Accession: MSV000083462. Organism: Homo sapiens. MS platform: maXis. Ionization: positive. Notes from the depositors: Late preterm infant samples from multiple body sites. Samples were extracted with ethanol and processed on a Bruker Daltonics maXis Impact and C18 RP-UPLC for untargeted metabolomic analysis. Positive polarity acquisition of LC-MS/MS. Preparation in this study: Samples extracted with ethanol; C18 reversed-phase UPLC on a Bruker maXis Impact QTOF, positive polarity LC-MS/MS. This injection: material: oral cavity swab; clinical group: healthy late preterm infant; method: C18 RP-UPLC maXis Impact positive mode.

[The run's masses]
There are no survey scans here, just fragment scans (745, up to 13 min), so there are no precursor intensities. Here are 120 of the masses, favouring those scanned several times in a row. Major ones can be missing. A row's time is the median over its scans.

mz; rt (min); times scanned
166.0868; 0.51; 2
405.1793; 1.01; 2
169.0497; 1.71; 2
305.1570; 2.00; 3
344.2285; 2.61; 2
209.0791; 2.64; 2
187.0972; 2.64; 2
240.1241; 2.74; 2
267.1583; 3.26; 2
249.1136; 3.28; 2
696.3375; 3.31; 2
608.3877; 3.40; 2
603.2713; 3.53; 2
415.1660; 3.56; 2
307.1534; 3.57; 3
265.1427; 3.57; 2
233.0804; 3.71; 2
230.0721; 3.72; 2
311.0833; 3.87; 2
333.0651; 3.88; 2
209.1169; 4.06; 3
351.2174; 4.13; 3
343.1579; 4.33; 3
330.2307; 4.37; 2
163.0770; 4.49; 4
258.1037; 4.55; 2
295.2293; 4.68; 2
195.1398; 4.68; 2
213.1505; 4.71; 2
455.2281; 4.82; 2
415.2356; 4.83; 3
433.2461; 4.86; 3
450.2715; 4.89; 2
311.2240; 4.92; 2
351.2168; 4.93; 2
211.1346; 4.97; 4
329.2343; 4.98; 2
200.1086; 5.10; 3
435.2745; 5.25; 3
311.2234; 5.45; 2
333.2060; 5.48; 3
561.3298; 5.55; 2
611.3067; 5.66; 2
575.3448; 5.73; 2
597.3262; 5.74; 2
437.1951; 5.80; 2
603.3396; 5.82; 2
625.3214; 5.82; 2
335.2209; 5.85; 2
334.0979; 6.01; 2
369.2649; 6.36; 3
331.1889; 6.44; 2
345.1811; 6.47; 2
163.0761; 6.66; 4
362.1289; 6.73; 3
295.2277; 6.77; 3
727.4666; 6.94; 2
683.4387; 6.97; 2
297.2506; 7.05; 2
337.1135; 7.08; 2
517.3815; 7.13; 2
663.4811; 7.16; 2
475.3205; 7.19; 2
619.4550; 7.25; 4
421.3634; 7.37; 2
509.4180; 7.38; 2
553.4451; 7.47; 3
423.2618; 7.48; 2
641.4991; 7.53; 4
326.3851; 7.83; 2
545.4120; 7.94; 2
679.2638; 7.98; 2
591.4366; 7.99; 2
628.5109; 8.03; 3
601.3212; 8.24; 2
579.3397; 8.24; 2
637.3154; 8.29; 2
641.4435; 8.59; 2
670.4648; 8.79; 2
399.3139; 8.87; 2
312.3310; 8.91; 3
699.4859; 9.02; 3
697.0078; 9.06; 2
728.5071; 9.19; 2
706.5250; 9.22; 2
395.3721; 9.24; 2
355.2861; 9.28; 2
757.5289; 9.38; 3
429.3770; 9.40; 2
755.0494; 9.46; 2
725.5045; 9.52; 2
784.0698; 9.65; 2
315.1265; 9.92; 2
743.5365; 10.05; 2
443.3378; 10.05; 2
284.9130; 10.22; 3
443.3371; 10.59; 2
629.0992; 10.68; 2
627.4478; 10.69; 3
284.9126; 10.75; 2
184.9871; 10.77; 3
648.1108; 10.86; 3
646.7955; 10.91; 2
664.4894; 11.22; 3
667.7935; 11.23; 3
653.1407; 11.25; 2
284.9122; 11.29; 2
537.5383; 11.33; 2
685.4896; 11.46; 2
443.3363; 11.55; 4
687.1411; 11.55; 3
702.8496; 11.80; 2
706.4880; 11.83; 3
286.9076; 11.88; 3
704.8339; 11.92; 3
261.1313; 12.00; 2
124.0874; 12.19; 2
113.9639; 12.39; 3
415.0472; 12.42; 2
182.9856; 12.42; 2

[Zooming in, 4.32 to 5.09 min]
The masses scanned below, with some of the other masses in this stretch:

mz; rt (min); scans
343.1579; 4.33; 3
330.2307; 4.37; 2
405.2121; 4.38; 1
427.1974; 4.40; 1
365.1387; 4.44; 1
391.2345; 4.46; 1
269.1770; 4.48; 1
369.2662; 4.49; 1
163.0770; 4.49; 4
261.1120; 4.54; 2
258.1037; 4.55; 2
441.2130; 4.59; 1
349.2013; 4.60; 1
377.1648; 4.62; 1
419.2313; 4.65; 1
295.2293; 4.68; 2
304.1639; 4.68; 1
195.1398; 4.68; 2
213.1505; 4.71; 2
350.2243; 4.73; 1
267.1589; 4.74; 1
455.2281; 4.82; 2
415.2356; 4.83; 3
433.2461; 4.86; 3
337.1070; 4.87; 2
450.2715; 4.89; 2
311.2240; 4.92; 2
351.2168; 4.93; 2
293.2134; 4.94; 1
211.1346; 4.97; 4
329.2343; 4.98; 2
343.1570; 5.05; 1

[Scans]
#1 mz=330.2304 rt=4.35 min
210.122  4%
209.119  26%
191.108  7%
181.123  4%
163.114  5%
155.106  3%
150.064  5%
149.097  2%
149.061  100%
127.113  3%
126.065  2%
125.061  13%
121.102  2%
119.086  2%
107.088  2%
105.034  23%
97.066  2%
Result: Likely formula C17H28O5 ([M+NH4]+, ion C17H32NO5+). This scan alone may not settle the call.
Assigned peaks:
105.034 C7H5O+
125.061 C7H9O2+
149.061 C9H9O2+
163.114 C11H15O+
181.123 C11H17O2+ (C6H15NO3 lost)

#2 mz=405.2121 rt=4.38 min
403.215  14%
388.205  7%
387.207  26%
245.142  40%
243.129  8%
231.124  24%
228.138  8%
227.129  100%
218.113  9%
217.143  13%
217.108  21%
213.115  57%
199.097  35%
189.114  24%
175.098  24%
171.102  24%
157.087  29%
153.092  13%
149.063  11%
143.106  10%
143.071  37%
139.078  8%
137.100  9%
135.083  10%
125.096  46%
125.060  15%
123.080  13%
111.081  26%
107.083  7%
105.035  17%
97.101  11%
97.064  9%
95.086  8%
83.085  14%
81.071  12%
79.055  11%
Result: Tentative composition C19H33O9+.
Assigned peaks:
79.055 C6H7+
81.071 C6H9+
83.085 C6H11+
95.086 C7H11+
97.064 C6H9O+
97.101 C7H13+
105.035 C7H5O+
111.081 C7H11O+
123.080 C8H11O+
125.060 C7H9O2+
125.096 C8H13O+
139.078 C8H11O2+
143.071 C7H11O3+
143.106 C8H15O2+
153.092 C9H13O2+
157.087 C8H13O3+
171.102 C9H15O3+
175.098 C8H15O4+
189.114 C9H17O4+
199.097 C10H15O4+
213.115 C11H17O4+ (C8H16O5 lost)
217.108 C10H17O5+ (C9H16O4 lost)
217.143 C11H21O4+ (C8H12O5 lost)
227.129 C12H19O4+ (C7H14O5 lost)
231.124 C11H19O5+ (C8H14O4 lost)
245.142 C12H21O5+ (C7H12O4 lost)
387.207 C19H31O8+ (H2O lost)

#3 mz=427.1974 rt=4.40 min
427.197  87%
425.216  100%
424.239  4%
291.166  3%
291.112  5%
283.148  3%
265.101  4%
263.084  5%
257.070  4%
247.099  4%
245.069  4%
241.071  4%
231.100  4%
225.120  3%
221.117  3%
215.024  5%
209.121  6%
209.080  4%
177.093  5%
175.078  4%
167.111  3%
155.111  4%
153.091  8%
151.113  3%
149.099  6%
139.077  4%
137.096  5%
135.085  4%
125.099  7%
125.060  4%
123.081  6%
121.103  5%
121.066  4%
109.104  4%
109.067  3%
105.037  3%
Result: The ion is C19H32NaO9+. Another ion of the same compound would help confirm this.

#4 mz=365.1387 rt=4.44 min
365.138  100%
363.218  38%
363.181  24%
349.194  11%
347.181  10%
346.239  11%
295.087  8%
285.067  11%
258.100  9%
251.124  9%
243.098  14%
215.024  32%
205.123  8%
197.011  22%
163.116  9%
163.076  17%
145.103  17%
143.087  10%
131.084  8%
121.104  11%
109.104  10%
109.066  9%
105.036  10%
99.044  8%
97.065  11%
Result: The ion is C20H22NaO5+. Another ion of the same compound would help confirm this.

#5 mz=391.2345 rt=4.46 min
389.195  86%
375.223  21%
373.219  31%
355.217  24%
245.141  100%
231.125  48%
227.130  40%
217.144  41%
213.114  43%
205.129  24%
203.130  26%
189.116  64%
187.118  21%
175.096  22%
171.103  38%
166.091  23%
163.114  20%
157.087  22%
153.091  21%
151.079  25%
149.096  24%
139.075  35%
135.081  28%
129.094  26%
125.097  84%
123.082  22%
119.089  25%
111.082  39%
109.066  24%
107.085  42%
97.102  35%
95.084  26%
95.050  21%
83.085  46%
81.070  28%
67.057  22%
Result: Tentative composition C19H35O8+.
Assigned peaks:
81.070 C6H9+
83.085 C6H11+
95.050 C6H7O+
95.084 C7H11+
97.102 C7H13+
107.085 C8H11+
109.066 C7H9O+
111.082 C7H11O+
123.082 C8H11O+
125.097 C8H13O+
135.081 C9H11O+
139.075 C8H11O2+
149.096 C10H13O+
153.091 C9H13O2+
157.087 C8H13O3+
163.114 C11H15O+
171.103 C9H15O3+
175.096 C8H15O4+
203.130 C10H19O4+ (C9H16O4 lost)
213.114 C11H17O4+ (C8H18O4 lost)
217.144 C11H21O4+ (C8H14O4 lost)
227.130 C12H19O4+ (C7H16O4 lost)
231.125 C11H19O5+ (C8H16O3 lost)
245.141 C12H21O5+ (C7H14O3 lost)
355.217 C19H31O6+ (2 H2O lost)

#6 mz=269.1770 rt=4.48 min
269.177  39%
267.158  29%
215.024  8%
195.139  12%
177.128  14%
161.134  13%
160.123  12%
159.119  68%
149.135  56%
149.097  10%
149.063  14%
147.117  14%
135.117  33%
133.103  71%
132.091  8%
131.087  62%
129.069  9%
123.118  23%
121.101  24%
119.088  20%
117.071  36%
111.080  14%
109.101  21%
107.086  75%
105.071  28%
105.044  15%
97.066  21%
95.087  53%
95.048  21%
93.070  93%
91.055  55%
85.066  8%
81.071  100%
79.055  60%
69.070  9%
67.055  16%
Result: Tentative composition C15H25O4+. This scan alone may not settle the call.
Assigned peaks:
67.055 C5H7+
69.070 C5H9+
79.055 C6H7+ (C9H18O4 lost)
81.071 C6H9+ (C9H16O4 lost)
85.066 C5H9O+ (C10H16O3 lost)
91.055 C7H7+ (C8H18O4 lost)
93.070 C7H9+ (C8H16O4 lost)
95.048 C6H7O+ (C9H18O3 lost)
95.087 C7H11+ (C8H14O4 lost)
97.066 C6H9O+ (C9H16O3 lost)
105.071 C8H9+ (C7H16O4 lost)
107.086 C8H11+ (C7H14O4 lost)
109.101 C8H13+ (C7H12O4 lost)
111.080 C7H11O+ (C8H14O3 lost)
117.071 C9H9+
121.101 C9H13+ (C6H12O4 lost)
123.118 C9H15+ (C6H10O4 lost)
129.069 C10H9+
131.087 C10H11+
133.103 C10H13+ (C5H12O4 lost)
135.117 C10H15+ (C5H10O4 lost)
147.117 C11H15+ (C4H10O4 lost)
149.097 C10H13O+ (C5H12O3 lost)
149.135 C11H17+ (C4H8O4 lost)
159.119 C12H15+
161.134 C12H17+ (C3H8O4 lost)
177.128 C12H17O+ (C3H8O3 lost)
195.139 C12H19O2+ (C3H6O2 lost)
269.177 C15H25O4+ (precursor)

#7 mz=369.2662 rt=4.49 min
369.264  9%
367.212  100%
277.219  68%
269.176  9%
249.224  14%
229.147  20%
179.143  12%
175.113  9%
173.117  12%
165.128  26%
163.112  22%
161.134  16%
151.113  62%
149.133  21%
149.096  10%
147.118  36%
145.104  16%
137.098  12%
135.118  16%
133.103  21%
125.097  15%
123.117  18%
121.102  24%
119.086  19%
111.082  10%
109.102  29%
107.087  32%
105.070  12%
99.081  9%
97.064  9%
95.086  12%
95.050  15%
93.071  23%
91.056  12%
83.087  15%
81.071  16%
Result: Likely formula C21H36O5 ([M+H]+, ion C21H37O5+).
Assigned peaks:
81.071 C6H9+
83.087 C6H11+
91.056 C7H7+
93.071 C7H9+
95.050 C6H7O+
95.086 C7H11+
97.064 C6H9O+
99.081 C6H11O+
105.070 C8H9+
107.087 C8H11+
109.102 C8H13+
111.082 C7H11O+
119.086 C9H11+
121.102 C9H13+
123.117 C9H15+
125.097 C8H13O+
133.103 C10H13+
135.118 C10H15+
137.098 C9H13O+
147.118 C11H15+
149.096 C10H13O+
149.133 C11H17+
151.113 C10H15O+
161.134 C12H17+
163.112 C11H15O+
165.128 C11H17O+
173.117 C9H17O3+ (C12H20O2 lost)
175.113 C12H15O+
179.143 C12H19O+ (C9H18O4 lost)
229.147 C12H21O4+ (C9H16O lost)
249.224 C17H29O+ (C4H8O4 lost)
269.176 C15H25O4+ (C6H12O lost)
277.219 C18H29O2+ (C3H8O3 lost)
369.264 C21H37O5+ (precursor)

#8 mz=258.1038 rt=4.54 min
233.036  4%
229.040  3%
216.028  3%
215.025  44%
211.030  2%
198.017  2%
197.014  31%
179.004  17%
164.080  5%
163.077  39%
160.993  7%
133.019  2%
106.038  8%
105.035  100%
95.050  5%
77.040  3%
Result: Reads as calcium adduct ion (CaC10H20NO4+).

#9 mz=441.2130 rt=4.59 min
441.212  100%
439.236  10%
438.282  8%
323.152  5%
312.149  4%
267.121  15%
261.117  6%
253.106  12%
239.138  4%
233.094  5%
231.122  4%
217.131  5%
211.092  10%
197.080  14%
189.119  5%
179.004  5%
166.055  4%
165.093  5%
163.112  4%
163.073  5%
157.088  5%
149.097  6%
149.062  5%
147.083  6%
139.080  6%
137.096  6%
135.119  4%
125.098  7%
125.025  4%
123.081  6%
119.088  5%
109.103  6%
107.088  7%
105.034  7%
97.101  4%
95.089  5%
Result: Tentative composition C20H34NaO9+.
Assigned peaks:
97.101 C7H13+
105.034 C7H5O+
107.088 C8H11+
109.103 C8H13+
123.081 C8H11O+
125.025 C6H5O3+
125.098 C8H13O+
135.119 C10H15+
149.062 C9H9O2+
149.097 C10H13O+
157.088 C8H13O3+
163.073 C8H12NaO2+
163.112 C11H15O+
165.093 C10H13O2+
267.121 C12H20NaO5+ (C8H14O4 lost)
323.152 C17H23O6+
441.212 C20H34NaO9+ (precursor)

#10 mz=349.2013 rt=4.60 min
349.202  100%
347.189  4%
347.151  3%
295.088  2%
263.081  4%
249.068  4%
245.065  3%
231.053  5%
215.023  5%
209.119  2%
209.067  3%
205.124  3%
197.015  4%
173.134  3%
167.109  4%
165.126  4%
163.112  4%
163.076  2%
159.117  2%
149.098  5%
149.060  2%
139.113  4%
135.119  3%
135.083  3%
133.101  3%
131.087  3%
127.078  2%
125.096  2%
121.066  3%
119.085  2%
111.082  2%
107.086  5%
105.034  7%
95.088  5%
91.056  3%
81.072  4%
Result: Tentative composition C20H29O5+.
Assigned peaks:
81.072 C6H9+
91.056 C7H7+
95.088 C7H11+
105.034 C7H5O+
107.086 C8H11+
111.082 C7H11O+
119.085 C9H11+
121.066 C8H9O+
125.096 C8H13O+
127.078 C7H11O2+
131.087 C10H11+
133.101 C10H13+
135.083 C9H11O+
135.119 C10H15+
139.113 C9H15O+
149.060 C9H9O2+
149.098 C10H13O+
159.117 C12H15+ (C8H14O5 lost)
163.076 C10H11O2+ (C10H18O3 lost)
163.112 C11H15O+ (C9H14O4 lost)
165.126 C11H17O+ (C9H12O4 lost)
167.109 C10H15O2+ (C10H14O3 lost)
173.134 C13H17+ (C7H12O5 lost)
205.124 C13H17O2+ (C7H12O3 lost)
209.119 C12H17O3+ (C8H12O2 lost)
349.202 C20H29O5+ (precursor)

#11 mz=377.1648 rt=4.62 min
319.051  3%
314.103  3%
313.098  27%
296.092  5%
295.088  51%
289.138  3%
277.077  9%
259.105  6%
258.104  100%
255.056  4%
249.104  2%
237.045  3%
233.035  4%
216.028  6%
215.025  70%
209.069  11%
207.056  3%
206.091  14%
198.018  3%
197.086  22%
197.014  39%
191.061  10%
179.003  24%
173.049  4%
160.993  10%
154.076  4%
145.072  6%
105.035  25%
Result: Candidate ion formulas, none certain: C18H25N4O3S+, score 0.12.

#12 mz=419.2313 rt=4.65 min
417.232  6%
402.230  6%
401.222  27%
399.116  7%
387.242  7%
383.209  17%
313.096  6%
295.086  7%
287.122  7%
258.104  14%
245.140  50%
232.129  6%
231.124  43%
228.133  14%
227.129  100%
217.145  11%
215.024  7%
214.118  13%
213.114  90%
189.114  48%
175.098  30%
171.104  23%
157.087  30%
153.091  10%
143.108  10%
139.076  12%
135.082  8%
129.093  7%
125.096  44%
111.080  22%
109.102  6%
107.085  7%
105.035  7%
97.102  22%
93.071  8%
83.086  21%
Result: Tentative composition C20H35O9+. Another ion of the same compound would help confirm this.
Assigned peaks:
83.086 C6H11+
93.071 C7H9+
97.102 C7H13+
105.035 C7H5O+
107.085 C8H11+
109.102 C8H13+
111.080 C7H11O+
125.096 C8H13O+
129.093 C7H13O2+
135.082 C9H11O+
139.076 C8H11O2+
143.108 C8H15O2+
153.091 C9H13O2+
157.087 C8H13O3+
171.104 C9H15O3+
175.098 C8H15O4+
189.114 C9H17O4+
213.114 C11H17O4+
217.145 C11H21O4+
227.129 C12H19O4+ (C8H16O5 lost)
231.124 C11H19O5+ (C9H16O4 lost)
245.140 C12H21O5+ (C8H14O4 lost)
383.209 C20H31O7+ (2 H2O lost)
401.222 C20H33O8+ (H2O lost)

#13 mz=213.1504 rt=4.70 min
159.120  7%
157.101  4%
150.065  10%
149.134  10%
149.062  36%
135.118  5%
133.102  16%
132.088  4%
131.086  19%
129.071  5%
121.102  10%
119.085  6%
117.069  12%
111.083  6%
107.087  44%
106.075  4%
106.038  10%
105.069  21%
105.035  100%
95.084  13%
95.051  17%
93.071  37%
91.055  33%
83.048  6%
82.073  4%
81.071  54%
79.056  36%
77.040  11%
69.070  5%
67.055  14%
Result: The ion is C12H21O3+. This scan alone may not settle the call.
Assigned peaks:
67.055 C5H7+ (C7H14O3 lost)
69.070 C5H9+ (C7H12O3 lost)
77.040 C6H5+
79.056 C6H7+ (C6H14O3 lost)
81.071 C6H9+ (C6H12O3 lost)
83.048 C5H7O+ (C7H14O2 lost)
91.055 C7H7+
93.071 C7H9+ (C5H12O3 lost)
95.051 C6H7O+ (C6H14O2 lost)
95.084 C7H11+ (C5H10O3 lost)
105.035 C7H5O+
105.069 C8H9+
107.087 C8H11+ (C4H10O3 lost)
111.083 C7H11O+ (C5H10O2 lost)
117.069 C9H9+
119.085 C9H11+
121.102 C9H13+ (C3H8O3 lost)
129.071 C10H9+
131.086 C10H11+
133.102 C10H13+
135.118 C10H15+ (C2H6O3 lost)
149.134 C11H17+ (CH2O2 + H2O lost)

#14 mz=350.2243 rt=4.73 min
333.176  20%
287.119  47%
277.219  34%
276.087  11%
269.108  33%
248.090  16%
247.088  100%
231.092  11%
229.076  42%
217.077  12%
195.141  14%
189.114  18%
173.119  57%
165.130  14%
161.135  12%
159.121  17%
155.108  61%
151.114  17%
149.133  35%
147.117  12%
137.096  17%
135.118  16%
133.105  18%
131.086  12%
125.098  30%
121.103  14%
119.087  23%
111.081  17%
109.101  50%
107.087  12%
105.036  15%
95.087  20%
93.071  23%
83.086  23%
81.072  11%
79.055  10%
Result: Candidate ion formulas, none certain: C22H28N3O+, score 0.57. If right, neutral C22H27N3O, [M+H]+. If C22H28N3O+: peaks explained: 165.130 C11H17O+, 151.114 C10H15O+, 149.133 C11H17+, 147.117 C11H15+, 137.096 C9H13O+, 135.118 C10H15+, 131.086 C10H11+, 125.098 C8H13O+, 121.103 C9H13+, 119.087 C9H11+, 111.081 C7H11O+, 109.101 C8H13+, 107.087 C8H11+, 95.087 C7H11+, 93.071 C7H9+, 83.086 C6H11+, 79.055 C6H7+.

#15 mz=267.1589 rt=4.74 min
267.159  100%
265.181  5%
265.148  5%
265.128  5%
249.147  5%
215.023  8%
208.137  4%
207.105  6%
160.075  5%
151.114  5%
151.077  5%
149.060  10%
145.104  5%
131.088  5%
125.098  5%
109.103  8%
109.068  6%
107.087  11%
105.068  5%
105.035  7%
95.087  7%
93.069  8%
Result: Tentative composition C15H23O4+.
Structure candidates for C15H22O4 [M+H]+, most likely first:
CC1=COC2OC3(C)CCC4C(C)CCC1C24OO3 (0.39)
CC1=CCC2C(C)COC3OC4(C)CCC1C32OO4 (0.08)
Sporol, CC12CCC3(CO1)C1(C2)OC2CC(CO)(O1)C3(C)C2 (0.04)
none of these (0.49)
Assigned peaks:
93.069 C7H9+ (C8H14O4 lost)
95.087 C7H11+ (C8H12O4 lost)
105.035 C7H5O+ (C8H18O3 lost)
107.087 C8H11+ (C7H12O4 lost)
109.103 C8H13+ (C7H10O4 lost)
125.098 C8H13O+ (C7H10O3 lost)
145.104 C11H13+ (C4H10O4 lost)
149.060 C9H9O2+ (C6H14O2 lost)
151.077 C9H11O2+ (C6H12O2 lost)
151.114 C10H15O+ (C5H8O3 lost)
249.147 C15H21O3+ (H2O lost)
267.159 C15H23O4+ (precursor)

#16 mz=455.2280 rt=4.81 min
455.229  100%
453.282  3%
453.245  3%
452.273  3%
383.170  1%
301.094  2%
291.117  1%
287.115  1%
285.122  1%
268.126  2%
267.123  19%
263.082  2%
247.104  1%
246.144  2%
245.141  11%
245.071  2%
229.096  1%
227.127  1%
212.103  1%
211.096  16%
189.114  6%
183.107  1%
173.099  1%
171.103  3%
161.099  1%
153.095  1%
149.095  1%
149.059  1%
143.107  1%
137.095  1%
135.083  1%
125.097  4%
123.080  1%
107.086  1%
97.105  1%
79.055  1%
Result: Tentative composition C21H36NaO9+.
Assigned peaks:
79.055 C6H7+
107.086 C8H11+
125.097 C8H13O+
143.107 C8H15O2+
171.103 C9H15O3+
189.114 C9H17O4+
245.141 C12H21O5+
285.122 C10H21O9+ (C11H15Na lost)
455.229 C21H36NaO9+ (precursor)

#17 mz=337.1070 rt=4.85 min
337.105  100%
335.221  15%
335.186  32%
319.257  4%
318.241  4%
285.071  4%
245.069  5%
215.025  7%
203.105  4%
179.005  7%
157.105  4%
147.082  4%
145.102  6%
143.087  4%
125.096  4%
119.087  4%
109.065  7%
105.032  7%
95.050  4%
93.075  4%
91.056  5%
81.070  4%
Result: Tentative composition C18H18NaO5+. This scan alone may not settle the call.

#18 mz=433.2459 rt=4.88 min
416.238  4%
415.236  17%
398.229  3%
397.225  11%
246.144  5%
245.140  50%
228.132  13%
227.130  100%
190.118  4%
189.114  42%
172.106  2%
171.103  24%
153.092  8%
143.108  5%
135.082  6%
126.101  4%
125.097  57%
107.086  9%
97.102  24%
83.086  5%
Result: Reads as magnesium adduct ion (MgC18H39N3O5S+).

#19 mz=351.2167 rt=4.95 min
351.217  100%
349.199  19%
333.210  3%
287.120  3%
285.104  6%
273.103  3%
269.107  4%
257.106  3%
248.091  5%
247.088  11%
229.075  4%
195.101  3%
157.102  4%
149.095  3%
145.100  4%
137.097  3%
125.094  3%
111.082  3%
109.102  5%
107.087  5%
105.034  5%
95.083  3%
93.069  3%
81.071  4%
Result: The ion is C20H31O5+.

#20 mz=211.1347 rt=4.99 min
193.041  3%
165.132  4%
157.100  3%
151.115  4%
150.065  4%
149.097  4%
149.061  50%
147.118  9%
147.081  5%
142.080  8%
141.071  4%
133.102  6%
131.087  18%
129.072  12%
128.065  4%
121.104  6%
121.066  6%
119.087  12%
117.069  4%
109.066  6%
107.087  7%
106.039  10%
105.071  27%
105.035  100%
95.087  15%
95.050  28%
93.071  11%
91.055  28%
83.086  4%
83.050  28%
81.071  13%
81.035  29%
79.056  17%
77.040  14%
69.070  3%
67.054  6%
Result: Likely formula C12H18O3 ([M+H]+, ion C12H19O3+).
Assigned peaks:
67.054 C5H7+ (C7H12O3 lost)
77.040 C6H5+ (C6H14O3 lost)
81.035 C5H5O+ (C7H14O2 lost)
81.071 C6H9+ (C6H10O3 lost)
83.050 C5H7O+ (C7H12O2 lost)
91.055 C7H7+ (C5H12O3 lost)
93.071 C7H9+ (C5H10O3 lost)
95.050 C6H7O+ (C6H12O2 lost)
95.087 C7H11+ (C5H8O3 lost)
105.035 C7H5O+
105.071 C8H9+ (C4H10O3 lost)
107.087 C8H11+ (C4H8O3 lost)
109.066 C7H9O+ (C5H10O2 lost)
117.069 C9H9+
119.087 C9H11+ (C3H8O3 lost)
121.066 C8H9O+ (C4H10O2 lost)
121.104 C9H13+ (C3H6O3 lost)
129.072 C10H9+
131.087 C10H11+
133.102 C10H13+ (C2H6O3 lost)
141.071 C11H9+
147.081 C10H11O+
147.118 C11H15+ (CH2O2 + H2O lost)
149.061 C9H9O2+

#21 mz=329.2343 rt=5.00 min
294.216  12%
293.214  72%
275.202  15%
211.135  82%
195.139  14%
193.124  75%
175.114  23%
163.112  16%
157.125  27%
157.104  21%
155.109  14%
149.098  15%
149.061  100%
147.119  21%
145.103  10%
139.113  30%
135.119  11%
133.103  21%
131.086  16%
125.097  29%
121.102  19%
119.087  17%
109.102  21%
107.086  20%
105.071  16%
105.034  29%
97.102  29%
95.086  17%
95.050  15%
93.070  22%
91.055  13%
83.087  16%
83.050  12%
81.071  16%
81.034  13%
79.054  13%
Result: Tentatively the lipid FA 18:2;O3 (C18H32O5, [M+H]+).
Assigned peaks:
79.054 C6H7+
81.034 C5H5O+
81.071 C6H9+
83.050 C5H7O+
83.087 C6H11+
91.055 C7H7+
93.070 C7H9+
95.050 C6H7O+
95.086 C7H11+
97.102 C7H13+
105.034 C7H5O+
105.071 C8H9+
107.086 C8H11+
109.102 C8H13+
119.087 C9H11+
121.102 C9H13+
125.097 C8H13O+
131.086 C10H11+
133.103 C10H13+
135.119 C10H15+ (C8H18O5 lost)
139.113 C9H15O+ (C9H18O4 lost)
145.103 C11H13+
147.119 C11H15+
149.061 C9H9O2+
149.098 C10H13O+
155.109 C9H15O2+ (C9H18O3 lost)
157.104 C12H13+
157.125 C9H17O2+ (C9H16O3 lost)
163.112 C11H15O+
175.114 C12H15O+
195.139 C12H19O2+ (C6H14O3 lost)
211.135 C12H19O3+ (C6H14O2 lost)
275.202 C18H27O2+ (3 H2O lost)
293.214 C18H29O3+ (2 H2O lost)

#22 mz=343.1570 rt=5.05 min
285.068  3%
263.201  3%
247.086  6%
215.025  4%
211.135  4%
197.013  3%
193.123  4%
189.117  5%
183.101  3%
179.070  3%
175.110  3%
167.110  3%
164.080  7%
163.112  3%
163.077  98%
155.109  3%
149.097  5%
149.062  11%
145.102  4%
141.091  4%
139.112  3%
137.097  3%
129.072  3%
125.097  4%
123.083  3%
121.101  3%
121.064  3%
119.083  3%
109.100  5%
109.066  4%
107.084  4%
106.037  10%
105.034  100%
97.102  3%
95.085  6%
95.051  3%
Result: [M+H]+ of C20H22O5; best candidate, uncertain: Di(propylene glycol) dibenzoate, CC(COCC(C)OC(=O)c1ccccc1)OC(=O)c1ccccc1.
Structure candidates for C20H22O5 [M+H]+, most likely first:
Di(propylene glycol) dibenzoate, CC(COCC(C)OC(=O)c1ccccc1)OC(=O)c1ccccc1 (0.57)
2-(2-benzoyloxypropoxy)propyl benzoate, CC(COC(=O)c1ccccc1)OCC(C)OC(=O)c1ccccc1 (0.11)
3-(3-benzoyloxypropoxy)propyl benzoate, O=C(OCCCOCCCOC(=O)c1ccccc1)c1ccccc1 (0.10)
2-(1-benzoyloxypropan-2-yloxy)propyl benzoate, CC(COC(=O)c1ccccc1)OC(C)COC(=O)c1ccccc1 (0.09)
none of these (0.13)
Assigned peaks:
95.085 C7H11+
105.034 C7H5O+
107.084 C8H11+
109.100 C8H13+
125.097 C8H13O+
149.062 C9H9O2+ (C11H14O3 lost)
149.097 C10H13O+ (C10H10O4 lost)
163.077 C10H11O2+ (C10H12O3 lost)
193.123 C12H17O2+ (C8H6O3 lost)
211.135 C12H19O3+ (C8H4O2 lost)

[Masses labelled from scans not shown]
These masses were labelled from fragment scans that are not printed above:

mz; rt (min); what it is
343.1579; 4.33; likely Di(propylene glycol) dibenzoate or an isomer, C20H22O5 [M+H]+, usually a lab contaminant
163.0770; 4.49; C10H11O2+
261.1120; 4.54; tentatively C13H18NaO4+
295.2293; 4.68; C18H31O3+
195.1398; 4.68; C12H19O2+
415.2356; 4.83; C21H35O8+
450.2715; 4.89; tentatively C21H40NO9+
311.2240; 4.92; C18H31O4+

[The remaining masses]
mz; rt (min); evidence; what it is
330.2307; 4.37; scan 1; probably C17H28O5 [M+NH4]+
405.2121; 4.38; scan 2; tentatively C19H33O9+
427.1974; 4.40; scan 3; probably C19H32NaO9+
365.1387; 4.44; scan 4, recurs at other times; probably C20H22NaO5+ (perhaps background, or a peak's tail)
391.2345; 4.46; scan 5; tentatively C19H35O8+
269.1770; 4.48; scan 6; tentatively C15H25O4+
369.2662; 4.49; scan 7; probably C21H36O5 [M+H]+
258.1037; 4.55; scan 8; probably a calcium adduct ion
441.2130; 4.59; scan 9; tentatively C20H34NaO9+
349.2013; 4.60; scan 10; tentatively C20H29O5+
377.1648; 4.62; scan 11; unknown
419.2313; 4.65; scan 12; tentatively C20H35O9+
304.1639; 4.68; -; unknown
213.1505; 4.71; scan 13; probably C12H21O3+
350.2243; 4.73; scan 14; unknown
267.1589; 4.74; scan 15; tentatively C15H23O4+
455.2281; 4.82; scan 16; tentatively C21H36NaO9+
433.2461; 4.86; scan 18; probably a magnesium adduct ion
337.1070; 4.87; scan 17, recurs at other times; tentatively C18H18NaO5+ (perhaps background, or a peak's tail)
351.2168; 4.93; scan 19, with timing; probably C20H31O5+, though it may just be [M+Na]+ of the molecule that gives 329.2343 (tentatively FA 18:2;O3)
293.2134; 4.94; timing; probably [M+H-2H2O]+ of the molecule that gives 329.2343 (tentatively FA 18:2;O3)
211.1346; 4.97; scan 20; probably C12H18O3 [M+H]+
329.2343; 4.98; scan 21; tentatively FA 18:2;O3, C18H32O5 [M+H]+
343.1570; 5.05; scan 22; tentatively Di(propylene glycol) dibenzoate, C20H22O5 [M+H]+, usually a lab contaminant

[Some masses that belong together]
- At 4.98 min, 2 masses probably come from one molecule, tentatively FA 18:2;O3 (C18H32O5): 329.2343 [M+H]+ and 293.2134 [M+H-2H2O]+.